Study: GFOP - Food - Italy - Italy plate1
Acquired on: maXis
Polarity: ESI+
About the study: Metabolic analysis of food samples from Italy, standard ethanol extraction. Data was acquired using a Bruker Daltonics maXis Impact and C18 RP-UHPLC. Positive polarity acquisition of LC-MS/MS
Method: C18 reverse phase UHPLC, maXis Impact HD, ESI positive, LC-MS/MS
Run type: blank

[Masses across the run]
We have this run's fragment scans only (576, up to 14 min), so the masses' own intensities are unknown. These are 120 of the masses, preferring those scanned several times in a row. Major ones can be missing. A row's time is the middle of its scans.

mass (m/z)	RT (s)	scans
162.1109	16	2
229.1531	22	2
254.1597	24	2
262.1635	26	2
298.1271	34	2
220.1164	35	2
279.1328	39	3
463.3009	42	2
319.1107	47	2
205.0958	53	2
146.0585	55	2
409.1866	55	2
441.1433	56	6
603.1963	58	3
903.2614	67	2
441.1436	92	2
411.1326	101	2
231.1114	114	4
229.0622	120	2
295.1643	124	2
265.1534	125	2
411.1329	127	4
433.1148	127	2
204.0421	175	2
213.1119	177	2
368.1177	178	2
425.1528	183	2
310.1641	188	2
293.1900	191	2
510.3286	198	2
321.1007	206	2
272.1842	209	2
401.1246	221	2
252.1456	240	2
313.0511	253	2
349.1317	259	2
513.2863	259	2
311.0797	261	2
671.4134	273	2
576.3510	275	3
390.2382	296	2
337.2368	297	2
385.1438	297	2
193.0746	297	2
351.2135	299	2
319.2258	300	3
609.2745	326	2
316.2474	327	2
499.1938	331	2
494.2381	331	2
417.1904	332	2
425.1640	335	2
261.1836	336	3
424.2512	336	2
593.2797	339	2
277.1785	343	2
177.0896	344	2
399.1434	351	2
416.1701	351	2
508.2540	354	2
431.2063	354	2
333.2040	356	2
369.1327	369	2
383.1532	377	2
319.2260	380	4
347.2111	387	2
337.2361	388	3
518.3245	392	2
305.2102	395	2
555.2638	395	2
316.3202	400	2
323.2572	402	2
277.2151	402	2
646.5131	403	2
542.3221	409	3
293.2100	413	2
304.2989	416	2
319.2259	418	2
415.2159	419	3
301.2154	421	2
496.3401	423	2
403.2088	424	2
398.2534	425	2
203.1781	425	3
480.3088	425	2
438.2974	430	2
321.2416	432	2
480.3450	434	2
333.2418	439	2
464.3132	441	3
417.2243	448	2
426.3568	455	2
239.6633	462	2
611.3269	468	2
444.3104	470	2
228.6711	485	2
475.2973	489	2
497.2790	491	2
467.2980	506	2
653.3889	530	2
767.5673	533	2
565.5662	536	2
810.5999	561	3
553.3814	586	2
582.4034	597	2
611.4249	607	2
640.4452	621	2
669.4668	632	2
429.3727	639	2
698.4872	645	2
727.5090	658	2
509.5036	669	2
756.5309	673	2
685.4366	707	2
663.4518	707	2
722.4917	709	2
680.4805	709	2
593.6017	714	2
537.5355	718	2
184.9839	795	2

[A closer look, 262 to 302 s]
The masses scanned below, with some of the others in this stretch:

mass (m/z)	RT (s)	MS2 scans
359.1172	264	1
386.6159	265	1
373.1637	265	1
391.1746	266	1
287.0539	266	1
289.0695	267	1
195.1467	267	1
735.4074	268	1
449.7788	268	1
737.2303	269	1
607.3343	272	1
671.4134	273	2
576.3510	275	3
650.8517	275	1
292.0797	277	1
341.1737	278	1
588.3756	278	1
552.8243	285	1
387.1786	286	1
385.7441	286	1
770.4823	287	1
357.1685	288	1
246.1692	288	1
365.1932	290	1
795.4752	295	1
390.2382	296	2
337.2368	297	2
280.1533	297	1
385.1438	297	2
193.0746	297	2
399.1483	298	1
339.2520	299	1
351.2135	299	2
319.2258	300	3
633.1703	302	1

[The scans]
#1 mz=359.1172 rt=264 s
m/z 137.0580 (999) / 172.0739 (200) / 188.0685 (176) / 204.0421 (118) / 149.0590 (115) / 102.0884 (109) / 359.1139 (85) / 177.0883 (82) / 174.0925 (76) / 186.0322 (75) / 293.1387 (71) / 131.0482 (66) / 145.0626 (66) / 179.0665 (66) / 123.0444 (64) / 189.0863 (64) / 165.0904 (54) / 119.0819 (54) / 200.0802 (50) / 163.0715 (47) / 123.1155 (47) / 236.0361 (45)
Tentative formulas, best first: C17H19N4O3S+ 0.17. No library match.

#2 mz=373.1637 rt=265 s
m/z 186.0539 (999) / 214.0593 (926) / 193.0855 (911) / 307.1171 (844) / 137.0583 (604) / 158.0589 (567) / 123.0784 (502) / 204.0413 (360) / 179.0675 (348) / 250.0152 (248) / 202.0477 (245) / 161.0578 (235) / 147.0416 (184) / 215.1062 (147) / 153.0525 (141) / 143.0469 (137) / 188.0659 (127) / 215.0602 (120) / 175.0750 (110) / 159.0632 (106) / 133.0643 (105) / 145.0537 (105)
C21H25O6+; most likely C21H26O7 as [M+H-H2O]+. No structure assigned. This scan alone may not settle the call. Confidence 0.83.
Structure candidates for C21H26O7 [M+H-H2O]+, most likely first:
COc1cc(CCC(=O)CC(O)CCc2cc(O)c(O)c(OC)c2)ccc1O (47%)
something else (53%)
Fragment ions:
307.1171 C16H19O6+
215.1062 C14H15O2+
193.0855 C11H13O3+
179.0675 C10H11O3+
175.0750 C11H11O2+
161.0578 C10H9O2+
153.0525 C8H9O3+
147.0416 C9H7O2+
143.0469 C10H7O+
137.0583 C8H9O2+
133.0643 C9H9O+
123.0784 C8H11O+

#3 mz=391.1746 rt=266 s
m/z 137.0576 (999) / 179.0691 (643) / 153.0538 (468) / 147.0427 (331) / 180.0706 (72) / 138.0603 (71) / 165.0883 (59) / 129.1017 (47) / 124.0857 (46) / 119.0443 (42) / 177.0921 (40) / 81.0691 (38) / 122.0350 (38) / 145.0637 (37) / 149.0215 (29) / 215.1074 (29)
[M+H]+ of C21H26O7; best candidate, uncertain: COc1cc(CCC(=O)CC(O)CCc2cc(O)c(O)c(OC)c2)ccc1O. Confidence 0.62. Likely class: Diarylheptanoids.
Structure candidates for C21H26O7 [M+H]+, most likely first:
COc1cc(CCC(=O)CC(O)CCc2cc(O)c(O)c(OC)c2)ccc1O (62%)
COc1cc(CCC(=O)CC(O)CCc2ccc(O)c(OCO)c2)ccc1O (4%)
something else (34%)
Fragment ions:
179.0691 C10H11O3+
165.0883 C10H13O2+
153.0538 C8H9O3+
147.0427 C9H7O2+
137.0576 C8H9O2+

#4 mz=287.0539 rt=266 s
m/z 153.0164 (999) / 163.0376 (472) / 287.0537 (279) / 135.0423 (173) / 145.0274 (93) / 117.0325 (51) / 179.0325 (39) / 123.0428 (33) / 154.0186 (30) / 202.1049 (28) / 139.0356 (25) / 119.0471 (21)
The ion is C15H11O6+. Confidence 0.99.
Fragment ions:
287.0537 precursor
163.0376 C9H7O3+
153.0164 C7H5O4+
145.0274 C9H5O2+
135.0423 C8H7O2+
117.0325 C8H5O+

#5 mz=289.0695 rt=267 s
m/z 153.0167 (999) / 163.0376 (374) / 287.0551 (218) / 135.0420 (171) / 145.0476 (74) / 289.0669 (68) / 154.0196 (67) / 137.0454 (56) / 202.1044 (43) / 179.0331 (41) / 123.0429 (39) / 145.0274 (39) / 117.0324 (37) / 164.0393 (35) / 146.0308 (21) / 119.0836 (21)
Tentative: Eriodictyol (C15H12O6, [M+H]+), O=C1CC(c2ccc(O)c(O)c2)Oc2cc(O)cc(O)c21, or a close isomer. Compound class: Phenylpropanoids and polyketides > Flavonoids.
Fragment ions:
289.0669 precursor
179.0331 C9H7O4+
163.0376 C9H7O3+
153.0167 C7H5O4+
145.0274 C9H5O2+
135.0420 C8H7O2+
123.0429 C7H7O2+
117.0324 C8H5O+

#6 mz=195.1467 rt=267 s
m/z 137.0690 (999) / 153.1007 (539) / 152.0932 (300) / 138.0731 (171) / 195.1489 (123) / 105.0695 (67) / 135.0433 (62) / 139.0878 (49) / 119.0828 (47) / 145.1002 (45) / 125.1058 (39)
The ion is C11H19N2O+. Confidence 1.00.
Fragment ions:
195.1489 precursor
153.1007 C8H13N2O+
137.0690 C7H9N2O+
119.0828 C9H11+
105.0695 C8H9+

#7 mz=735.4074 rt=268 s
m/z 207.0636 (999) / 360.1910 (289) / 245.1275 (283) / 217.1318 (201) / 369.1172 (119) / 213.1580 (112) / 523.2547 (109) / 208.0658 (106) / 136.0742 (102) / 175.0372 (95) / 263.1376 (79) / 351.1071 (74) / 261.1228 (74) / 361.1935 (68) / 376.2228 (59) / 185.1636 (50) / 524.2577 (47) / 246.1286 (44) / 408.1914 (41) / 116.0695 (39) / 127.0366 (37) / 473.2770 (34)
C39H55N6O8+; most likely C39H54N6O8 as [M+H]+. No structure assigned. Confidence 0.77.
Structure candidates for C39H54N6O8 [M+H]+, most likely first:
CC(C)CC(N)C(=O)NC(C(=O)NC(Cc1ccc(O)cc1)C(=O)N1CCCC1C(=O)NC(Cc1ccccc1)C(=O)N1CCCC1C(=O)O)C(C)C (45%)
something else (55%)
Fragment ions:
523.2547 C28H35N4O6+
263.1376 C14H19N2O3+
217.1318 C13H17N2O+
213.1580 C11H21N2O2+
185.1636 C10H21N2O+
175.0372 C10H7O3+
136.0742 C8H10NO+

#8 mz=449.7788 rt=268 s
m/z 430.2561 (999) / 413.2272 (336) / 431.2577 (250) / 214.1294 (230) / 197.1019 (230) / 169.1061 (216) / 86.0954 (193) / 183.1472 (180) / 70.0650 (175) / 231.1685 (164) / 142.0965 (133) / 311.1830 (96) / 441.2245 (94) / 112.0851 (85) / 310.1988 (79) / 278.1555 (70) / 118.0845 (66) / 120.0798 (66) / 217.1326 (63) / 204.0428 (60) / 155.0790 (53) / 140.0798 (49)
Low-mass fragments fit 118.0845 C5H12NO2+, 86.0954 C5H12N+, 70.0650 C4H8N+. Possible markers: 86.0954 (leucine or isoleucine immonium), 70.0650 (proline immonium). No confident formula. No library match.

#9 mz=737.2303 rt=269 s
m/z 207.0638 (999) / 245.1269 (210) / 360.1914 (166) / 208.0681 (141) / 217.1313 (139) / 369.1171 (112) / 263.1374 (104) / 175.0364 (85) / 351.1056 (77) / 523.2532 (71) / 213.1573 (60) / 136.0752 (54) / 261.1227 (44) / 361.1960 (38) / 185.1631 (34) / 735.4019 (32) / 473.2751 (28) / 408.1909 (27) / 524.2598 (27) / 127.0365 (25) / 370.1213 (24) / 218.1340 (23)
C34H41O18+; most likely C34H42O19 as [M+H-H2O]+. No structure assigned. This scan alone may not settle the call. Confidence 0.82.
Structure candidates for C34H42O19 [M+H-H2O]+, most likely first:
1,2-Disinapoylgentiobiose, COc1cc(C=CC(=O)OC2OC(COC3OC(CO)C(O)C(O)C3O)C(O)C(O)C2OC(=O)C=Cc2cc(OC)c(O)c(OC)c2)cc(OC)c1O (5%)
3',6-Disinapoylsucrose, COc1cc(C=CC(=O)OCC2OC(OC3(CO)OC(CO)C(O)C3OC(=O)C=Cc3cc(OC)c(O)c(OC)c3)C(O)C(O)C2O)cc(OC)c1O (5%)
COc1cc(C=CC(=O)OCC2OC(CO)(OC3OC(CO)C(O)C(OC(=O)C=Cc4cc(OC)c(O)c(OC)c4)C3O)C(O)C2O)cc(OC)c1O (3%)
something else (87%)
Fragment ions:
369.1171 C17H21O9+
351.1056 C17H19O8+
261.1227 C19H17O+
207.0638 C11H11O4+
175.0364 C10H7O3+

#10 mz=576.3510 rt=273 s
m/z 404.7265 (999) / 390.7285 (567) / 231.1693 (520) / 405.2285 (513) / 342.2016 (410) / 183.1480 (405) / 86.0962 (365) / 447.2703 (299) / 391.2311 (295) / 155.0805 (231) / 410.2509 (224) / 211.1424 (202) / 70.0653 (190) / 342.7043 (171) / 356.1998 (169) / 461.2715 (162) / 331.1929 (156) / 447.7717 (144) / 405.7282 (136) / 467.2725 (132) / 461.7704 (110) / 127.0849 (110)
Low-mass fragments fit 86.0962 C5H12N+, 70.0653 C4H8N+. Possible markers: 86.0962 (leucine or isoleucine immonium), 70.0653 (proline immonium). No confident formula. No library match.

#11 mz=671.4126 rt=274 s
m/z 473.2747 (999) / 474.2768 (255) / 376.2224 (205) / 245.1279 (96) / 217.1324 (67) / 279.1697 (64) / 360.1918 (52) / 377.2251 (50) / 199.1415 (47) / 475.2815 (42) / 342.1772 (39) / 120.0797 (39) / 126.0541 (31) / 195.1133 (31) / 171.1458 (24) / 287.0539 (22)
Tentatively CC(C)CC(NC(=O)C(Cc1ccccc1)NC(=O)C1CCCN1C(=O)C1CCCN1C(=O)C(NC(=O)C(N)C(C)C)C(C)C)C(=O)O or a related isomer (C35H54N6O7, [M+H]+). Confidence 0.58. Likely class: Polypeptides.
Fragment ions:
473.2747 C25H37N4O5+
217.1324 C13H17N2O+
199.1415 C10H19N2O2+

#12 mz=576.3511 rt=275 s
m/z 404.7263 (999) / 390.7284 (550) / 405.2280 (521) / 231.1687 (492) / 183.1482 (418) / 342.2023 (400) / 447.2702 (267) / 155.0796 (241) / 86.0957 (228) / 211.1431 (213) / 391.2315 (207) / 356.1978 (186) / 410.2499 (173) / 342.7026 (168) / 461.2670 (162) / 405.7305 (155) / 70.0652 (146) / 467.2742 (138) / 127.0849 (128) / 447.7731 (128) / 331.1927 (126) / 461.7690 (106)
Low-mass fragments fit 86.0957 C5H12N+, 70.0652 C4H8N+. Possible markers: 86.0957 (leucine or isoleucine immonium). No confident formula. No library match.

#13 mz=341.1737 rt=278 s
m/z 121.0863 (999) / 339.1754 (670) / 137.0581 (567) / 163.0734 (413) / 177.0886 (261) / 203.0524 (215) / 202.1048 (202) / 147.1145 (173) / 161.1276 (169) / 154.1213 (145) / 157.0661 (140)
Best ion formula, uncertain: C21H25O4+. Confidence 0.50.
Structure candidates for C21H24O4 [M+H]+, most likely first:
COc1ccc(C2CCc3ccc(O)c(CC=C(C)C)c3O2)c(O)c1 (10%)
something else (90%)
Fragment ions:
177.0886 C11H13O2+
163.0734 C10H11O2+
147.1145 C11H15+
137.0581 C8H9O2+
121.0863 C5H13O3+

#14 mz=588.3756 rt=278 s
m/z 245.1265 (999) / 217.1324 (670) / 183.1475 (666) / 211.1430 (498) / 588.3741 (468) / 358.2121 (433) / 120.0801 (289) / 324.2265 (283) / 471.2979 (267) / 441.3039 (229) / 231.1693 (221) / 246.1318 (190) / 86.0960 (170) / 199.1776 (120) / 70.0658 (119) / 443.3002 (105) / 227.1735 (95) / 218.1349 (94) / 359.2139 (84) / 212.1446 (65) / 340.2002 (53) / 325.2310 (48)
C31H50N5O6+; most likely C31H49N5O6 as [M+H]+. No structure assigned. Confidence 0.99. Likely class: Polypeptides.
Structure candidates for C31H49N5O6 [M+H]+, most likely first:
CCC(C)C(NC(=O)C(NC(=O)C1CCCN1C(=O)C(N)Cc1ccccc1)C(C)CC)C(=O)NC(C(=O)O)C(C)C (15%)
CCC(C)C(NC(=O)C1CCCN1C(=O)C(N)Cc1ccccc1)C(=O)NC(CC(C)C)C(=O)NC(C(=O)O)C(C)C (4%)
something else (81%)
Fragment ions:
588.3741 precursor
358.2121 C20H28N3O3+
340.2002 C20H26N3O2+
245.1265 C14H17N2O2+
231.1693 C11H23N2O3+
227.1735 C12H23N2O2+
217.1324 C13H17N2O+
211.1430 C11H19N2O2+
199.1776 C11H23N2O+
183.1475 C10H19N2O+
120.0801 C8H10N+
86.0960 C5H12N+
70.0658 C4H8N+

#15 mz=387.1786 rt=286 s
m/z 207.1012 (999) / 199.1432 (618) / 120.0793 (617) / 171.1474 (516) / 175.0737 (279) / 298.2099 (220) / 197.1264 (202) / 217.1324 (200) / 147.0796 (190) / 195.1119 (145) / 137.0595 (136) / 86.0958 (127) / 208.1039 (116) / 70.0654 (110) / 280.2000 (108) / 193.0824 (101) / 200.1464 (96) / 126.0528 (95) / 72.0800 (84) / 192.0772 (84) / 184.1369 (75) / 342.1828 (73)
Low-mass fragments fit 86.0958 C5H12N+, 72.0800 C4H10N+, 70.0654 C4H8N+. No confident formula. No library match.

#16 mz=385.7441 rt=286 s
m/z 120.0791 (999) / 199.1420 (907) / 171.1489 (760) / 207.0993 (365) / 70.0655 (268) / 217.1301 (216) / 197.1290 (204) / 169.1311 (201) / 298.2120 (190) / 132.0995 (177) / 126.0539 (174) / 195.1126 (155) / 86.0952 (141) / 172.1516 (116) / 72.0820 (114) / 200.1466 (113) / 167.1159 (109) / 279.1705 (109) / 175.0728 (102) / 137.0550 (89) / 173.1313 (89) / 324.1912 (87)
Low-mass fragments fit 86.0952 C5H12N+, 70.0655 C4H8N+. Possible markers: 70.0655 (proline immonium). No confident formula. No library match.

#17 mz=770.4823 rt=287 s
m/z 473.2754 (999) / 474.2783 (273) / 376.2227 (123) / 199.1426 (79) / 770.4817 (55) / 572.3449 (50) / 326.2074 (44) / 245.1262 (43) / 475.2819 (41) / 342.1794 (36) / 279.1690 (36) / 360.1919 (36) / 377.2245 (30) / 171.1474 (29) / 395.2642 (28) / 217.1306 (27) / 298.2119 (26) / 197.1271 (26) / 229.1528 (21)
C40H64N7O8+; most likely C40H63N7O8 as [M+H]+. No structure assigned. Confidence 0.96. Likely class: Polypeptides.
Structure candidates for C40H63N7O8 [M+H]+, most likely first:
CC(C)CC(NC(=O)C(Cc1ccccc1)NC(=O)C1CCCN1C(=O)C1CCCN1C(=O)C(NC(=O)C(NC(=O)C(N)C(C)C)C(C)C)C(C)C)C(=O)O (in silico) (15%)
something else (85%)
Fragment ions:
770.4817 precursor
245.1262 C14H17N2O2+
199.1426 C10H19N2O2+

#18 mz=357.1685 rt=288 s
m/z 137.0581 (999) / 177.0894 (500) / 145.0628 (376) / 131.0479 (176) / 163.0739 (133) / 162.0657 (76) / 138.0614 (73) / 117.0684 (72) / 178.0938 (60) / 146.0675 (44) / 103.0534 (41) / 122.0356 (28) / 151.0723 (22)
Likely Hexahydrocurcumin, COc1cc(CCC(=O)CC(O)CCc2ccc(O)c(OC)c2)ccc1O (C21H26O6, [M+H-H2O]+). Confidence 0.72. Likely class: Diarylheptanoids.
Structure candidates, most likely first:
Hexahydrocurcumin, COc1cc(CCC(=O)CC(O)CCc2ccc(O)c(OC)c2)ccc1O as [M+H-H2O]+ (72%)
Gingerenone A, COc1cc(CCC=CC(=O)CCc2ccc(O)c(OC)c2)ccc1O as [M+H]+ (4%)
something else (24%)
Fragment ions:
177.0894 C11H13O2+
163.0739 C10H11O2+
145.0628 C10H9O+
137.0581 C8H9O2+ from *Cc1ccc(O)c(OC)c1
131.0479 C9H7O+
117.0684 C9H9+
103.0534 C8H7+

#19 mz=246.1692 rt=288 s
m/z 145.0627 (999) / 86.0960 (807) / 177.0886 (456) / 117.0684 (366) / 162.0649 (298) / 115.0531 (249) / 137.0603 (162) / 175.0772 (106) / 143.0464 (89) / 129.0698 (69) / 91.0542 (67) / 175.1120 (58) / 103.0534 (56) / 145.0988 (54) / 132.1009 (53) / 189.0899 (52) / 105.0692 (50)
Low-mass fragments fit 86.0960 C5H12N+. Possible markers: 86.0960 (leucine or isoleucine immonium). Tentative formulas, best first: C12H24NO4+ 0.22. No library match.

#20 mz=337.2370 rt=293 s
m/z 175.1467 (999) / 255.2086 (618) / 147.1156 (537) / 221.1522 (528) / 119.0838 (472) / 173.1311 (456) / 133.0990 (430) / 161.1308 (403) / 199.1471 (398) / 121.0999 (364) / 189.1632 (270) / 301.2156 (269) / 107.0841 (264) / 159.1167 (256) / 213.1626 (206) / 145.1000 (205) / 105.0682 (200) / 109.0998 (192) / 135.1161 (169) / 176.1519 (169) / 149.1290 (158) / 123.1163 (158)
C20H33O4+; most likely C20H32O4 as [M+H]+. No structure assigned. Confidence 0.88.
Fragment ions:
301.2156 C20H29O2+
255.2086 C19H27+
221.1522 C14H21O2+
189.1632 C14H21+
175.1467 C13H19+
173.1311 C13H17+
161.1308 C12H17+
159.1167 C12H15+
147.1156 C11H15+
145.1000 C11H13+
135.1161 C10H15+
133.0990 C10H13+
123.1163 C9H15+
121.0999 C9H13+
119.0838 C9H11+
109.0998 C8H13+
107.0841 C8H11+
105.0682 C8H9+

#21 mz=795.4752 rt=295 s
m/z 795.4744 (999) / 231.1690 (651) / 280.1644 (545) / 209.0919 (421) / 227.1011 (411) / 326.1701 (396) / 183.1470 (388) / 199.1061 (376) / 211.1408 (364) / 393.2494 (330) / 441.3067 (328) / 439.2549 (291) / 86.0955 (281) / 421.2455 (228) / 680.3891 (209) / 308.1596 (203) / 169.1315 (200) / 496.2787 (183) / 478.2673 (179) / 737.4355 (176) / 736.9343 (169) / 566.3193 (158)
Low-mass fragments fit 86.0955 C5H12N+. Possible markers: 86.0955 (leucine or isoleucine immonium). No confident formula. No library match.

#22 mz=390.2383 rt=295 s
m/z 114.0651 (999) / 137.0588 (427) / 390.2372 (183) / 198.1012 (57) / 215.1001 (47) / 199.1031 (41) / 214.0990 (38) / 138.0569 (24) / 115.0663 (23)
Tentative formulas, best first: C19H37NO5P+ 0.18. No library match.

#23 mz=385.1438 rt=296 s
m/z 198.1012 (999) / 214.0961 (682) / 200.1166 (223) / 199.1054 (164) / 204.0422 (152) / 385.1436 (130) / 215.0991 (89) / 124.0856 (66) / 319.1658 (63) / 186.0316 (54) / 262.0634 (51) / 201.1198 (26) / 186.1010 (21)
C18H21N6O2S+; most likely C18H20N6O2S as [M+H]+. No structure assigned. Confidence 0.97. Likely class: Benzene and substituted derivatives.
Structure candidates for C18H20N6O2S [M+H]+, most likely first:
Cc1cc(C)nc(Nc2ccc(S(=O)(=O)Nc3nc(C)cc(C)n3)cc2)n1 (in silico) (23%)
something else (77%)
Fragment ions:
385.1436 precursor
319.1658 C18H19N6+
214.0961 C12H12N3O+
200.1166 C12H14N3+
124.0856 C6H10N3+

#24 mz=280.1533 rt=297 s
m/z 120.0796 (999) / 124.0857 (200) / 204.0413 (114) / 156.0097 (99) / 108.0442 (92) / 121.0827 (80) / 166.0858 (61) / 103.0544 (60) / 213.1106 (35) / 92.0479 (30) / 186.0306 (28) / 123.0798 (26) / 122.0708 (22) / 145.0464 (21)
The ion is C15H22NO4+. Confidence 1.00. Likely class: Carboxylic acids and derivatives.
Fragment ions:
166.0858 C9H12NO2+
120.0796 C8H10N+
108.0442 C6H6NO+
103.0544 C8H7+

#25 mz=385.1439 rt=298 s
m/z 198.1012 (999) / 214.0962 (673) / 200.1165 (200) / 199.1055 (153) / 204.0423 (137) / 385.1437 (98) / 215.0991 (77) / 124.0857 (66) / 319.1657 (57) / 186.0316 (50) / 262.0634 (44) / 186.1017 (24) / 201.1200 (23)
C18H21N6O2S+; most likely C18H20N6O2S as [M+H]+. No structure assigned. Confidence 0.97. Likely class: Benzene and substituted derivatives.
Structure candidates for C18H20N6O2S [M+H]+, most likely first:
Cc1cc(C)nc(Nc2ccc(S(=O)(=O)Nc3nc(C)cc(C)n3)cc2)n1 (in silico) (23%)
something else (77%)
Fragment ions:
385.1437 precursor
319.1657 C18H19N6+
214.0962 C12H12N3O+
200.1165 C12H14N3+
124.0857 C6H10N3+

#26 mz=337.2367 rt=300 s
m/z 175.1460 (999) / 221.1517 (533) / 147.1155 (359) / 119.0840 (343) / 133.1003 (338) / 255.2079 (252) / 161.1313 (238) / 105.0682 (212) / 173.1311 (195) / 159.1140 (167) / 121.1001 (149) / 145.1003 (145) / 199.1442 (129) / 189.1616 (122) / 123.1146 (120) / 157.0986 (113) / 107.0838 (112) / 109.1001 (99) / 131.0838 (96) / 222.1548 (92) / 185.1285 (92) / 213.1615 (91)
C20H33O4+; most likely C20H32O4 as [M+H]+. No structure assigned. Confidence 0.88.
Fragment ions:
255.2079 C19H27+
221.1517 C14H21O2+
189.1616 C14H21+
175.1460 C13H19+
173.1311 C13H17+
161.1313 C12H17+
159.1140 C12H15+
157.0986 C12H13+
147.1155 C11H15+
145.1003 C11H13+
133.1003 C10H13+
131.0838 C10H11+
123.1146 C9H15+
121.1001 C9H13+
119.0840 C9H11+
109.1001 C8H13+
107.0838 C8H11+
105.0682 C8H9+

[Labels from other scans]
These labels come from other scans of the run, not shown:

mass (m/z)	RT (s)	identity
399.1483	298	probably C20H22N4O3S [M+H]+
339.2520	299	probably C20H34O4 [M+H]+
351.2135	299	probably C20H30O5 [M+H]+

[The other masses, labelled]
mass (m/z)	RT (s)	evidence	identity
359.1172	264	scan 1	unknown
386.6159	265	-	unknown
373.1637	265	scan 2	probably C21H26O7 [M+H-H2O]+
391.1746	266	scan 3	tentatively COc1cc(CCC(=O)CC(O)CCc2cc(O)c(O)c(OC)c2)ccc1O, C21H26O7 [M+H]+
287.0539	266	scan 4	C15H11O6+
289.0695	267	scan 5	tentatively Eriodictyol or an isomer, C15H12O6 [M+H]+
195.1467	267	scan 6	C11H19N2O+
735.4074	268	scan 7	probably C39H54N6O8 [M+H]+
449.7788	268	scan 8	unknown
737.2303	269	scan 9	probably C34H42O19 [M+H-H2O]+
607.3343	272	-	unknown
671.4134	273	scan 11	tentatively CC(C)CC(NC(=O)C(Cc1ccccc1)NC(=O)C1CCCN1C(=O)C1CCCN1C(=O)C(NC(=O)C(N)C(C)C)C(C)C)C(=O)O or an isomer, C35H54N6O7 [M+H]+
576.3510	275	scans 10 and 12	unknown
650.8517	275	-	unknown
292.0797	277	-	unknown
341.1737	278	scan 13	tentatively C21H25O4+
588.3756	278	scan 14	probably C31H49N5O6 [M+H]+
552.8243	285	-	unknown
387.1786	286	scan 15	unknown
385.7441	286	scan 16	unknown
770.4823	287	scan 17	probably C40H63N7O8 [M+H]+
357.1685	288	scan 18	likely Hexahydrocurcumin, C21H26O6 [M+H-H2O]+
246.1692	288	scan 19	unknown
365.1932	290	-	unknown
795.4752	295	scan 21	unknown
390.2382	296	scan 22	unknown
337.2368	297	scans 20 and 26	probably C20H32O4 [M+H]+
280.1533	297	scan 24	C15H22NO4+
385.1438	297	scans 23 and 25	probably C18H20N6O2S [M+H]+
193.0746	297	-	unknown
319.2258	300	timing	probably [M+H-H2O]+ of the molecule that gives 337.2368 (C20H32O4)
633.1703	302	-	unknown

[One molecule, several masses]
- At 297 s, 2 masses probably come from one molecule, C20H32O4: 337.2368 [M+H]+ and 319.2258 [M+H-H2O]+.